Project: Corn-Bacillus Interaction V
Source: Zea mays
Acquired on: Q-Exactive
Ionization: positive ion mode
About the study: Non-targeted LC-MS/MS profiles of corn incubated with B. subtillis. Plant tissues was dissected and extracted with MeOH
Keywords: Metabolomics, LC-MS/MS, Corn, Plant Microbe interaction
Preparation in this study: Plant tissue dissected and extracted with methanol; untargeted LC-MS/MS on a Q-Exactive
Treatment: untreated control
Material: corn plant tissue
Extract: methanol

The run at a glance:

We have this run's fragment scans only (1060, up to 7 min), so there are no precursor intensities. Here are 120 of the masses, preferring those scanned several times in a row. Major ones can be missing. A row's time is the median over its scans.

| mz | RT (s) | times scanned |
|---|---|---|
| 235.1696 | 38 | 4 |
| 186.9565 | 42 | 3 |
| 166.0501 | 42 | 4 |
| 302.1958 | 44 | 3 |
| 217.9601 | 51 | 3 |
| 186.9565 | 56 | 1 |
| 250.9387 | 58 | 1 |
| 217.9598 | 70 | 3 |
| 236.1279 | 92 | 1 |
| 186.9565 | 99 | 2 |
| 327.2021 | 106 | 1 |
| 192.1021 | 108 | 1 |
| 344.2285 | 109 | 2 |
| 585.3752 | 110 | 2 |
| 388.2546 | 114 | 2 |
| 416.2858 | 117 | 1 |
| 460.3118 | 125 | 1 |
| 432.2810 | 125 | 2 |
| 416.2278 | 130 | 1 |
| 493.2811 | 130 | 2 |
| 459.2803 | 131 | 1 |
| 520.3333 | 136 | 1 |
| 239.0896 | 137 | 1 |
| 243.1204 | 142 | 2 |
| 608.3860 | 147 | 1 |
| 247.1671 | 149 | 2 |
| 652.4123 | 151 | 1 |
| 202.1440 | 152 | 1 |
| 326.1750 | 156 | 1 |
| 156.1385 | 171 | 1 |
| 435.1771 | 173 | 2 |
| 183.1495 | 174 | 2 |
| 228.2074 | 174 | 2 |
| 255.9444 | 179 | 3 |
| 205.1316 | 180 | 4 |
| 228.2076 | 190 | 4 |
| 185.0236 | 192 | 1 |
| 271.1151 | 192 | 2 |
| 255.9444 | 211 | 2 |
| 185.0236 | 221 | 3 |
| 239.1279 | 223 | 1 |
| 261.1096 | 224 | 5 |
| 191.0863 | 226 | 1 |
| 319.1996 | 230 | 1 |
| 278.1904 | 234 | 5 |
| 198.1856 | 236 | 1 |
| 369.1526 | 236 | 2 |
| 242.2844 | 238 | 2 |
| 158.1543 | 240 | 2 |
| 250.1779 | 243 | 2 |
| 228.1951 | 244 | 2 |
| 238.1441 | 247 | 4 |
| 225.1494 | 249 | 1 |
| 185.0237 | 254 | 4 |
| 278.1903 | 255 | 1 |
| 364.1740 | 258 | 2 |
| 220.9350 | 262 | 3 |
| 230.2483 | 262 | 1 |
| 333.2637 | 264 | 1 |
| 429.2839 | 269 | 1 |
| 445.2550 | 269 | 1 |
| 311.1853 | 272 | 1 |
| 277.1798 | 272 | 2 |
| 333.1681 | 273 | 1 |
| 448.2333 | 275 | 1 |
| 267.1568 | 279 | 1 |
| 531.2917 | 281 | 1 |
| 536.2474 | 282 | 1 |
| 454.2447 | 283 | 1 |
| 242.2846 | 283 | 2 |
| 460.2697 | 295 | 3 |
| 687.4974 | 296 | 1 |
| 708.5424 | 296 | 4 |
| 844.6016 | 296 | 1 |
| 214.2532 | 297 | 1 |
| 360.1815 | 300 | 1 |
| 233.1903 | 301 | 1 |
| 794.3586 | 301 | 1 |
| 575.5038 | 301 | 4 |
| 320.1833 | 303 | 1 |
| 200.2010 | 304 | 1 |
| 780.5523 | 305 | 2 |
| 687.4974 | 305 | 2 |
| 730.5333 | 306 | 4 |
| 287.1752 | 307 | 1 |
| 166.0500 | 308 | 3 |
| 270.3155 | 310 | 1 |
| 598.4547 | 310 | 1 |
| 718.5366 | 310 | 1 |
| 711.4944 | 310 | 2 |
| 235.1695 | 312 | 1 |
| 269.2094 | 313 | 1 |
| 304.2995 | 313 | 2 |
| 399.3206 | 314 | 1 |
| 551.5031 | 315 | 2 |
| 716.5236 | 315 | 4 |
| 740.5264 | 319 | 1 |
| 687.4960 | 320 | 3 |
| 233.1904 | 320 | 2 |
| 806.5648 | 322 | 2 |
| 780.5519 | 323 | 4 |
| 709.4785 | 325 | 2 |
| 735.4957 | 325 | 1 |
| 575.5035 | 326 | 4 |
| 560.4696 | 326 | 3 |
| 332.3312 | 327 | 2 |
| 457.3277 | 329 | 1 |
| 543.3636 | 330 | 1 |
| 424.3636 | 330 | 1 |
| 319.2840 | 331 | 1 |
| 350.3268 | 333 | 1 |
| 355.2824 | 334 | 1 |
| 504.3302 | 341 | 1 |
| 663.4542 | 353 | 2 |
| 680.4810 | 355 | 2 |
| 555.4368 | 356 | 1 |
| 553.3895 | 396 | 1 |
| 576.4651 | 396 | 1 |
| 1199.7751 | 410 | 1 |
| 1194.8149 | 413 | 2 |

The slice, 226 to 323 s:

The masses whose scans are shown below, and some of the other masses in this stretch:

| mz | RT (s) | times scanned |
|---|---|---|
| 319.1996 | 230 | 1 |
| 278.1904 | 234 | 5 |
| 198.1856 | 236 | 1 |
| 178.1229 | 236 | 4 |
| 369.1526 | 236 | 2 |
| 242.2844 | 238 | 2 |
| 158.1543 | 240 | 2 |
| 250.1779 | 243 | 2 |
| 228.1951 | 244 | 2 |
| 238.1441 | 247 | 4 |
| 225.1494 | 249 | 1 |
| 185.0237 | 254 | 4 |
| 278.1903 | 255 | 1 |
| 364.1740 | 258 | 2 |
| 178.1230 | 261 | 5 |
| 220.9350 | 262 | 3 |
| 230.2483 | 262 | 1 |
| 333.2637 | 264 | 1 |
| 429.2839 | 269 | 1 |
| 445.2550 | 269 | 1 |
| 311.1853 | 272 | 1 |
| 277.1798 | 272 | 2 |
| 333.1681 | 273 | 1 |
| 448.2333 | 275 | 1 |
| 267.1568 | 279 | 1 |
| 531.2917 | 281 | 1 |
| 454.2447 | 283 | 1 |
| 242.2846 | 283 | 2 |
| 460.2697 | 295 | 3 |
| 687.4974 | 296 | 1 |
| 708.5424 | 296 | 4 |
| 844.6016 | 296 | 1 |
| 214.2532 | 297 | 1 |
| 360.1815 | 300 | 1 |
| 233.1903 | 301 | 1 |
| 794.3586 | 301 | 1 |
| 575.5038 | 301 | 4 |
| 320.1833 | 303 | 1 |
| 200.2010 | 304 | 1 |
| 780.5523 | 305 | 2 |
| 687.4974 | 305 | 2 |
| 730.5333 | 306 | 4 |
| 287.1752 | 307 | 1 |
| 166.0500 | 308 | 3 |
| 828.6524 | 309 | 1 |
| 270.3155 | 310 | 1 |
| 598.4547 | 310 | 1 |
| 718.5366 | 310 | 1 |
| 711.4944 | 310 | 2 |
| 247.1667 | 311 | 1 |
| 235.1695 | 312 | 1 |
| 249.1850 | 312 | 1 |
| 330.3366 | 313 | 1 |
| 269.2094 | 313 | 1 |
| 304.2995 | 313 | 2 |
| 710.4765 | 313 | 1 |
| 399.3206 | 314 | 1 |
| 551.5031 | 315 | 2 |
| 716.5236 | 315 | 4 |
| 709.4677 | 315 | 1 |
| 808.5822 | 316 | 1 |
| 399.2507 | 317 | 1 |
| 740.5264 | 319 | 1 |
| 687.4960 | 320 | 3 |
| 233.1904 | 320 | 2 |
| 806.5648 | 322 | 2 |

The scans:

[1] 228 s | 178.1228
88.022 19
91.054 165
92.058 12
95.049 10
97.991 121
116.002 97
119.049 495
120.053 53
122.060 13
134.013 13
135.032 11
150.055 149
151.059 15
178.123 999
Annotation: Ion formula C11H16NO+; adduct and structure open. Confidence 0.96.
Assigned peaks:
m/z 91.054 C7H7+ loss of C4H9NO
m/z 119.049 C8H7O+ loss of C3H9N
m/z 178.123 precursor

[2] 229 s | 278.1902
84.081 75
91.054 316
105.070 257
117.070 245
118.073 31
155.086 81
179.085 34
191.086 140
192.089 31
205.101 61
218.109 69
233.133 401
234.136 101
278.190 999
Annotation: Ion formula C20H24N+; adduct and structure open. Confidence 1.00. Likely class: Dibenzocycloheptenes.
Assigned peaks:
m/z 84.081 C5H10N+ loss of C15H14
m/z 91.054 C7H7+ loss of C13H17N
m/z 105.070 C8H9+ loss of C12H15N
m/z 117.070 C9H9+ loss of C11H15N
m/z 155.086 C12H11+ loss of C8H13N
m/z 179.085 C14H11+ loss of C6H13N
m/z 191.086 C15H11+ loss of C5H13N
m/z 205.101 C16H13+ loss of C4H11N
m/z 218.109 C17H14+•
m/z 233.133 C18H17+ loss of C2H7N
m/z 278.190 precursor

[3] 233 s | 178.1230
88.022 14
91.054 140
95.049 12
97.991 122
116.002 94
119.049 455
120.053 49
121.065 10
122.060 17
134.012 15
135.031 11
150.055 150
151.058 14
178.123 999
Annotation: Ion formula C11H16NO+; adduct and structure open. Confidence 0.96.
Assigned peaks:
m/z 91.054 C7H7+ loss of C4H9NO
m/z 119.049 C8H7O+ loss of C3H9N
m/z 178.123 precursor

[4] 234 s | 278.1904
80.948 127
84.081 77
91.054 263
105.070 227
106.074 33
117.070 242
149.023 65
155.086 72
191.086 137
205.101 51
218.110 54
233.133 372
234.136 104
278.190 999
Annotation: Ion formula C20H24N+; adduct and structure open. Confidence 1.00.
Assigned peaks:
m/z 84.081 C5H10N+ loss of C15H14
m/z 91.054 C7H7+ loss of C13H17N
m/z 105.070 C8H9+ loss of C12H15N
m/z 117.070 C9H9+ loss of C11H15N
m/z 155.086 C12H11+ loss of C8H13N
m/z 191.086 C15H11+ loss of C5H13N
m/z 205.101 C16H13+ loss of C4H11N
m/z 218.110 C17H14+•
m/z 233.133 C18H17+ loss of C2H7N
m/z 278.190 precursor

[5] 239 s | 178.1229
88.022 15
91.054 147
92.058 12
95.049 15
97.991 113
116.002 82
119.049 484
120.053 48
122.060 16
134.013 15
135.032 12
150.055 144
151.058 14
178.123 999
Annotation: Ion formula C11H16NO+; adduct and structure open. Confidence 0.96.
Assigned peaks:
m/z 91.054 C7H7+ loss of C4H9NO
m/z 119.049 C8H7O+ loss of C3H9N
m/z 178.123 precursor

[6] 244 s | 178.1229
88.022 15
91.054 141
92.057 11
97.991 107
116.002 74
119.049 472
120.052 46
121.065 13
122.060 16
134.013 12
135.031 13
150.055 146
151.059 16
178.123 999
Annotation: Ion formula C11H16NO+; adduct and structure open. Confidence 0.96.
Assigned peaks:
m/z 91.054 C7H7+ loss of C4H9NO
m/z 119.049 C8H7O+ loss of C3H9N
m/z 178.123 precursor

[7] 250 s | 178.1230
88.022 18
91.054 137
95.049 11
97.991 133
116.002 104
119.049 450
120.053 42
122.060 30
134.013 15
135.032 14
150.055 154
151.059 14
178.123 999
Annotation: Ion formula C11H16NO+; adduct and structure open. Confidence 0.96.
Assigned peaks:
m/z 91.054 C7H7+ loss of C4H9NO
m/z 119.049 C8H7O+ loss of C3H9N
m/z 122.060 C7H8NO+ loss of C4H8
m/z 178.123 precursor

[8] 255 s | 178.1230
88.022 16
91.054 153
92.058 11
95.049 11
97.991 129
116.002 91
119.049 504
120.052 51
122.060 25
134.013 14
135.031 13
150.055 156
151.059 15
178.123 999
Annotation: Ion formula C11H16NO+; adduct and structure open. Confidence 0.96.
Assigned peaks:
m/z 91.054 C7H7+ loss of C4H9NO
m/z 119.049 C8H7O+ loss of C3H9N
m/z 122.060 C7H8NO+ loss of C4H8
m/z 178.123 precursor

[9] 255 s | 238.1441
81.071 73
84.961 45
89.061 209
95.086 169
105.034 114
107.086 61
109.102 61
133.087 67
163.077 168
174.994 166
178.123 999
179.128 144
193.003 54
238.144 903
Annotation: Ion formula C13H20NO3+; adduct and structure open. Confidence 0.94.
Assigned peaks:
m/z 81.071 C6H9+ loss of C7H11NO3
m/z 95.086 C7H11+ loss of C6H9NO3
m/z 105.034 C7H5O+ loss of C6H15NO2
m/z 107.086 C8H11+ loss of C5H9NO3
m/z 109.102 C8H13+ loss of C5H7NO3
m/z 178.123 C11H16NO+ loss of C2H4O2
m/z 238.144 precursor

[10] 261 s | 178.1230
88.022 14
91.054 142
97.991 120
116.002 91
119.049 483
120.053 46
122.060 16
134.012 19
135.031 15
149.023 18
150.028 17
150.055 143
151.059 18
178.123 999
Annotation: Ion formula C11H16NO+; adduct and structure open. Confidence 0.96.
Assigned peaks:
m/z 91.054 C7H7+ loss of C4H9NO
m/z 119.049 C8H7O+ loss of C3H9N
m/z 178.123 precursor

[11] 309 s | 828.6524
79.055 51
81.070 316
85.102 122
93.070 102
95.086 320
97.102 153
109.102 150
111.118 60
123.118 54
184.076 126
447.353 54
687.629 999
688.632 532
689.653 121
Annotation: Best ion formula, uncertain: C47H91NO8P+. Confidence 0.85. Likely class: Glycerophospholipids. This scan alone may not settle the call.
Assigned peaks:
m/z 79.055 C6H7+
m/z 81.070 C6H9+
m/z 85.102 C6H13+
m/z 93.070 C7H9+
m/z 95.086 C7H11+
m/z 97.102 C7H13+
m/z 111.118 C8H15+
m/z 123.118 C9H15+
m/z 184.076 C12H10NO+
m/z 687.629 C45H83O4+ loss of C2H8NO4P

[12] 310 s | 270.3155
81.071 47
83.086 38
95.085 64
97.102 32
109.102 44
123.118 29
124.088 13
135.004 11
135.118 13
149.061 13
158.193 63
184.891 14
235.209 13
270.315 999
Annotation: Ion formula C18H40N+; adduct and structure open.

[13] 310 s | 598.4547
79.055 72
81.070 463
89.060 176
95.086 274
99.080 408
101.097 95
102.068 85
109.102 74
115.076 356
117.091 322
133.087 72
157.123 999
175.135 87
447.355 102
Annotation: C30H64NO10+; most likely C30H60O10 as [M+NH4]+. No structure assigned. Confidence 0.87. Likely class: Organooxygen compounds.
Ranked candidates for C30H60O10 [M+NH4]+:
C=CCOCC(C)OCC(C)OCC(C)OCC(C)OCC(C)OCC(C)OCC(C)OCC(C)OCC(C)O (in silico) (0.16)
C=CCOC(C)COC(C)COC(C)COC(C)COC(C)COC(C)COC(C)COC(C)COC(C)CO (in silico) (0.04)
1,5,9,13,17,21,25,29,33,37-decaoxacyclotetracontane, C1COCCCOCCCOCCCOCCCOCCCOCCCOCCCOCCCOCCCOC1 (0.03)
none of these (0.77)
Assigned peaks:
m/z 79.055 C6H7+
m/z 81.070 C6H9+
m/z 89.060 C4H9O2+
m/z 95.086 C7H11+
m/z 99.080 C6H11O+
m/z 101.097 C6H13O+
m/z 109.102 C8H13+
m/z 115.076 C6H11O2+
m/z 117.091 C6H13O2+
m/z 133.087 C6H13O3+
m/z 157.123 C9H17O2+

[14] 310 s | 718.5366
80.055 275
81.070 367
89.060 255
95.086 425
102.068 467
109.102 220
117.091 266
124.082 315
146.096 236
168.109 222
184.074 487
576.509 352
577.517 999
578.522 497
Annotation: Best ion formula, uncertain: C39H77NO8P+. Confidence 0.88. Likely class: Glycerophospholipids.
Assigned peaks:
m/z 81.070 C6H9+
m/z 95.086 C7H11+
m/z 117.091 C6H13O2+
m/z 146.096 C10H12N+
m/z 184.074 C5H15NO4P+
m/z 576.509 C37H68O4+•
m/z 577.517 C37H69O4+ loss of C2H8NO4P

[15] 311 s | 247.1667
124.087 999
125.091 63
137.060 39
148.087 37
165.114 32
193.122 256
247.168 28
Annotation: Best ion formula, uncertain: C12H19N6+. This scan alone may not settle the call. Confidence 0.73.
Assigned peaks:
m/z 124.087 C6H10N3+ loss of C6H9N3
m/z 247.168 precursor

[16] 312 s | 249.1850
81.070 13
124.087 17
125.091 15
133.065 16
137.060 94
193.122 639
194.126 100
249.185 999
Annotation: [M+H]+ of C16H24O2, probably 3',5'-Bis(tert-butyl)-4'-hydroxyacetophenone, CC(=O)c1cc(C(C)(C)C)c(O)c(C(C)(C)C)c1. Confidence 0.86.
Ranked candidates for C16H24O2 [M+H]+:
3',5'-Bis(tert-butyl)-4'-hydroxyacetophenone, CC(=O)c1cc(C(C)(C)C)c(O)c(C(C)(C)C)c1 (0.86)
1-(3,5-dibutyl-4-hydroxyphenyl)ethanone, CCCCc1cc(C(C)=O)cc(CCCC)c1O (0.04)
none of these (0.10)
Assigned peaks:
m/z 137.060 C8H9O2+ loss of C8H16
m/z 193.122 C12H17O2+ from *c1cc(C(C)=O)cc(C(C)(C)C)c1O
m/z 249.185 precursor

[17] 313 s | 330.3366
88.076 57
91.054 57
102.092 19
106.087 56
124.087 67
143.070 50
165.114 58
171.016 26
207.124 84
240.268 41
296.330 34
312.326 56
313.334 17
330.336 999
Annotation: Ion formula C20H44NO2+; adduct and structure open. This scan alone may not settle the call.

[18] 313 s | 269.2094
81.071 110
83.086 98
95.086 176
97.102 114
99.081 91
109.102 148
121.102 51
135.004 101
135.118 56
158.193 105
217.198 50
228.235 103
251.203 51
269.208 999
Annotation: No confident formula. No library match.

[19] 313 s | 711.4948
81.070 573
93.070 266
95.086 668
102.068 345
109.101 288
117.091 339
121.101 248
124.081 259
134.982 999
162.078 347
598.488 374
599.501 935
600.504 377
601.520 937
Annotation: C38H73NaO8P+; most likely C38H73O8P as [M+Na]+. No structure assigned. Confidence 0.85. Likely class: Glycerophospholipids.
Ranked candidates for C38H73O8P [M+Na]+:
CCCCCCCCC=CCCCCCCCC(=O)OC(COC(=O)CCCCCCCCCCCCCCC)COP(=O)(O)OC (0.20)
CCCCCCCCCC=CCCCCCCCC(=O)OC(COC(=O)CCCCCCCCCCCCCC)COP(=O)(O)OC (0.07)
none of these (0.73)
Assigned peaks:
m/z 81.070 C6H9+
m/z 93.070 C7H9+
m/z 95.086 C7H11+
m/z 109.101 C8H13+
m/z 117.091 C6H13O2+
m/z 121.101 C9H13+
m/z 134.982 CH5NaO4P+
m/z 599.501 C37H68NaO4+ loss of CH5O4P
m/z 601.520 C37H70NaO4+ loss of CH3O4P

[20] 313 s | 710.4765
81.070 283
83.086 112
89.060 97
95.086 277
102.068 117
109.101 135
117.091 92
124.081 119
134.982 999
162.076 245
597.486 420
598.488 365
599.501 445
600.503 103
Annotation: No confident formula. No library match.

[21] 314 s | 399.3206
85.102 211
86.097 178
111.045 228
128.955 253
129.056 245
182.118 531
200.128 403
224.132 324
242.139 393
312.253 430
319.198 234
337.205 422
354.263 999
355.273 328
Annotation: Losses from the precursor: C2H7N to 354.263. Ranked ion formulas (unconfirmed): C22H43N2O4+ 0.13. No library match.

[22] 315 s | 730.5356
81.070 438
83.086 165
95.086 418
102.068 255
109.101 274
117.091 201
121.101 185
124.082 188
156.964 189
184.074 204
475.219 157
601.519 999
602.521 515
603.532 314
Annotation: C40H77NO8P+; most likely C40H76NO8P as [M+H]+. No structure assigned. Confidence 0.91. Likely class: Glycerophospholipids.
Assigned peaks:
m/z 81.070 C6H9+
m/z 83.086 C6H11+
m/z 95.086 C7H11+
m/z 109.101 C8H13+
m/z 117.091 C6H13O2+
m/z 121.101 C9H13+
m/z 184.074 C5H15NO4P+
m/z 601.519 C39H69O4+

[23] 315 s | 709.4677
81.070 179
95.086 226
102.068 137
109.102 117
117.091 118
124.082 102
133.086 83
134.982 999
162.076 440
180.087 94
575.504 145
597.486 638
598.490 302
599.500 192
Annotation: No confident formula. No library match.

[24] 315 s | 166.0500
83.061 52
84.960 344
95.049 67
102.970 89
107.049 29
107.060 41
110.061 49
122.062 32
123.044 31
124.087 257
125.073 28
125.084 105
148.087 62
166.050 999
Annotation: Ion formula C8H8NO3+; adduct and structure open. This scan alone may not settle the call.

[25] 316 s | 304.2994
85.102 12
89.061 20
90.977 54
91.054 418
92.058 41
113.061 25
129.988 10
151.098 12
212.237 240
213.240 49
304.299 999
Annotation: Likely Benzododecinium, CCCCCCCCCCCC[N+](C)(C)Cc1ccccc1 or a close isomer (C21H38N, [M]+). Confidence 0.90. Likely class: Benzene and substituted derivatives.
Assigned peaks:
m/z 91.054 C7H7+
m/z 212.237 C14H30N+ loss of C7H8
m/z 304.299 precursor

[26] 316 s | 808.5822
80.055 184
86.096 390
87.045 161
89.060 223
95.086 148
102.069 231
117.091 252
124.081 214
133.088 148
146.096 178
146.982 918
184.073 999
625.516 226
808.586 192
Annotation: Best ion formula, uncertain: C44H84NNaO8P+. Confidence 0.80. Likely class: Glycerophospholipids.
Assigned peaks:
m/z 86.096 C5H12N+
m/z 87.045 C4H7O2+
m/z 95.086 C7H11+
m/z 117.091 C6H13O2+
m/z 146.096 C10H12N+
m/z 146.982 C2H5NaO4P+
m/z 808.586 precursor

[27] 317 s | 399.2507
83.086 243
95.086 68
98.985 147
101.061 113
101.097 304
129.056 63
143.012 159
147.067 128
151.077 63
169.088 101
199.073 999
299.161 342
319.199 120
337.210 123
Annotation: [M+H]+ of C18H39O7P; best candidate, uncertain: Tri(butoxyethyl)phosphate, CCCCOCCOP(=O)(OCCOCCCC)OCCOCCCC. Confidence 0.54. Likely class: Organic phosphoric acids and derivatives. This scan alone may not settle the call.
Ranked candidates for C18H39O7P [M+H]+:
Tri(butoxyethyl)phosphate, CCCCOCCOP(=O)(OCCOCCCC)OCCOCCCC (0.54)
tris(3-hydroxyhexyl) phosphate, CCCC(O)CCOP(=O)(OCCC(O)CCC)OCCC(O)CCC (0.03)
tris[1-(2-methylpropoxy)ethyl] phosphate, CC(C)COC(C)OP(=O)(OC(C)OCC(C)C)OC(C)OCC(C)C (0.03)
none of these (0.40)
Assigned peaks:
m/z 83.086 C6H11+
m/z 95.086 C7H11+
m/z 98.985 H4O4P+
m/z 101.061 C5H9O2+
m/z 129.056 C6H9O3+
m/z 199.073 C6H16O5P+
m/z 299.161 C12H28O6P+ loss of C6H12O

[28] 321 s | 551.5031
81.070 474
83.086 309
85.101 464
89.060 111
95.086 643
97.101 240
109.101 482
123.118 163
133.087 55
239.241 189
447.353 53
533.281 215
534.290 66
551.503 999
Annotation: Ion formula C35H67O4+; adduct and structure open. Confidence 1.00.
Assigned peaks:
m/z 81.070 C6H9+
m/z 83.086 C6H11+
m/z 85.101 C6H13+
m/z 95.086 C7H11+
m/z 97.101 C7H13+
m/z 109.101 C8H13+
m/z 551.503 precursor

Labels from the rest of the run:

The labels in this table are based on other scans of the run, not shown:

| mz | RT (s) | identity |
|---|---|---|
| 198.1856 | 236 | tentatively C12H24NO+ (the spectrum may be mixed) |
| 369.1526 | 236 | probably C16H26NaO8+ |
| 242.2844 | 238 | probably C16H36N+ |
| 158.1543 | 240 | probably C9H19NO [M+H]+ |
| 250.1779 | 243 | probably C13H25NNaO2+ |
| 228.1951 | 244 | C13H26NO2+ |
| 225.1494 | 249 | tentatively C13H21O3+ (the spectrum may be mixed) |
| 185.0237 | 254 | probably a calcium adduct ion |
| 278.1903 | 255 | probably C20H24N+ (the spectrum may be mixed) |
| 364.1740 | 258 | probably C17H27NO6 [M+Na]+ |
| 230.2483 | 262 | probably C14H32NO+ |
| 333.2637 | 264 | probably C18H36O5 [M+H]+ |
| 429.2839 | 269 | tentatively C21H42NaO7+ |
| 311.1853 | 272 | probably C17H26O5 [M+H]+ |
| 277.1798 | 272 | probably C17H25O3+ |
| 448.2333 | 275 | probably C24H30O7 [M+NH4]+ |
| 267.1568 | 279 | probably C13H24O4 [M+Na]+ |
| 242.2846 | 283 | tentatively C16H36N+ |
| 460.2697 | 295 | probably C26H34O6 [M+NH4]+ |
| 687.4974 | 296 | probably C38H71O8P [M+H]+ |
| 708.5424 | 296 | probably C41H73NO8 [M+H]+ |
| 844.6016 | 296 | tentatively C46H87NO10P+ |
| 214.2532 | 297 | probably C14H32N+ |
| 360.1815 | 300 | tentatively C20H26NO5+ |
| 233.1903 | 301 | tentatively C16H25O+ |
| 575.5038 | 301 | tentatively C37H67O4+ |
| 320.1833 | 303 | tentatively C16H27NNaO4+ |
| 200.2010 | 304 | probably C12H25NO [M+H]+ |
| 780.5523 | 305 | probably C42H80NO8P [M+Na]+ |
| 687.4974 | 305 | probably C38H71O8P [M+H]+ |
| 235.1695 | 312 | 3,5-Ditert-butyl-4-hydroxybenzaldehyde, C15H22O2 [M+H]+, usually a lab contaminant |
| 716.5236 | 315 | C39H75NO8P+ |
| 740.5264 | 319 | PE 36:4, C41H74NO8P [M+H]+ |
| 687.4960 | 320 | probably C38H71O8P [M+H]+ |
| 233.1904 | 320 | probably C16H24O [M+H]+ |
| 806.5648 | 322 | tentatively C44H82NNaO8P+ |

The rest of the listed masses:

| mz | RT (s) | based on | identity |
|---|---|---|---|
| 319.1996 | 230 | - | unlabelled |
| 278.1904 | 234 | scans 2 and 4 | C20H24N+ |
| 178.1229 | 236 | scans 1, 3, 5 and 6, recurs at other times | C11H16NO+ (perhaps background, or a peak's tail) |
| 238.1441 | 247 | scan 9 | C13H20NO3+ |
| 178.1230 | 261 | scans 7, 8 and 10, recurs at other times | C11H16NO+ (perhaps background, or a peak's tail) |
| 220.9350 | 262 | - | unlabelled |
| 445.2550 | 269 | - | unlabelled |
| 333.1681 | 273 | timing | probably [M+Na]+ of the molecule that gives 311.1853 (C17H26O5) |
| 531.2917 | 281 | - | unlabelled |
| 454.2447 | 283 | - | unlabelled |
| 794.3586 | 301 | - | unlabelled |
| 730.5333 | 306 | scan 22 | probably C40H76NO8P [M+H]+ |
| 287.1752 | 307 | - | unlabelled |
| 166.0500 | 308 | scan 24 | probably C8H8NO3+ |
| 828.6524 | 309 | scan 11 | tentatively C47H91NO8P+ |
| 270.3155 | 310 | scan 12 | probably C18H40N+ |
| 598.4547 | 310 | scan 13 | probably C30H60O10 [M+NH4]+ |
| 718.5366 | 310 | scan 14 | tentatively C39H77NO8P+ |
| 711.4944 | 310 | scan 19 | probably C38H73O8P [M+Na]+ |
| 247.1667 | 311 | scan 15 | tentatively C12H19N6+ |
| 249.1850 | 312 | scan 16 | likely 3',5'-Bis(tert-butyl)-4'-hydroxyacetophenone, C16H24O2 [M+H]+, usually a lab contaminant |
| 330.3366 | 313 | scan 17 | probably C20H44NO2+ |
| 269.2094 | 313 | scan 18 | unlabelled |
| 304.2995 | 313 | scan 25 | likely Benzododecinium or an isomer, C21H38N [M]+, usually a lab contaminant |
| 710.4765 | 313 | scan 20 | unlabelled |
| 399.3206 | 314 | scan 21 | unlabelled |
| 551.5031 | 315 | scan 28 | C35H67O4+ |
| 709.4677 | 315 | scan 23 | unlabelled |
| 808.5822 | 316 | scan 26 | tentatively C44H84NNaO8P+ |
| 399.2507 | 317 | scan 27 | tentatively Tri(butoxyethyl)phosphate, C18H39O7P [M+H]+, usually a lab contaminant |

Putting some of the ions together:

- At 272 s, 2 masses probably come from one molecule, C17H26O5: 311.1853 [M+H]+ and 333.1681 [M+Na]+.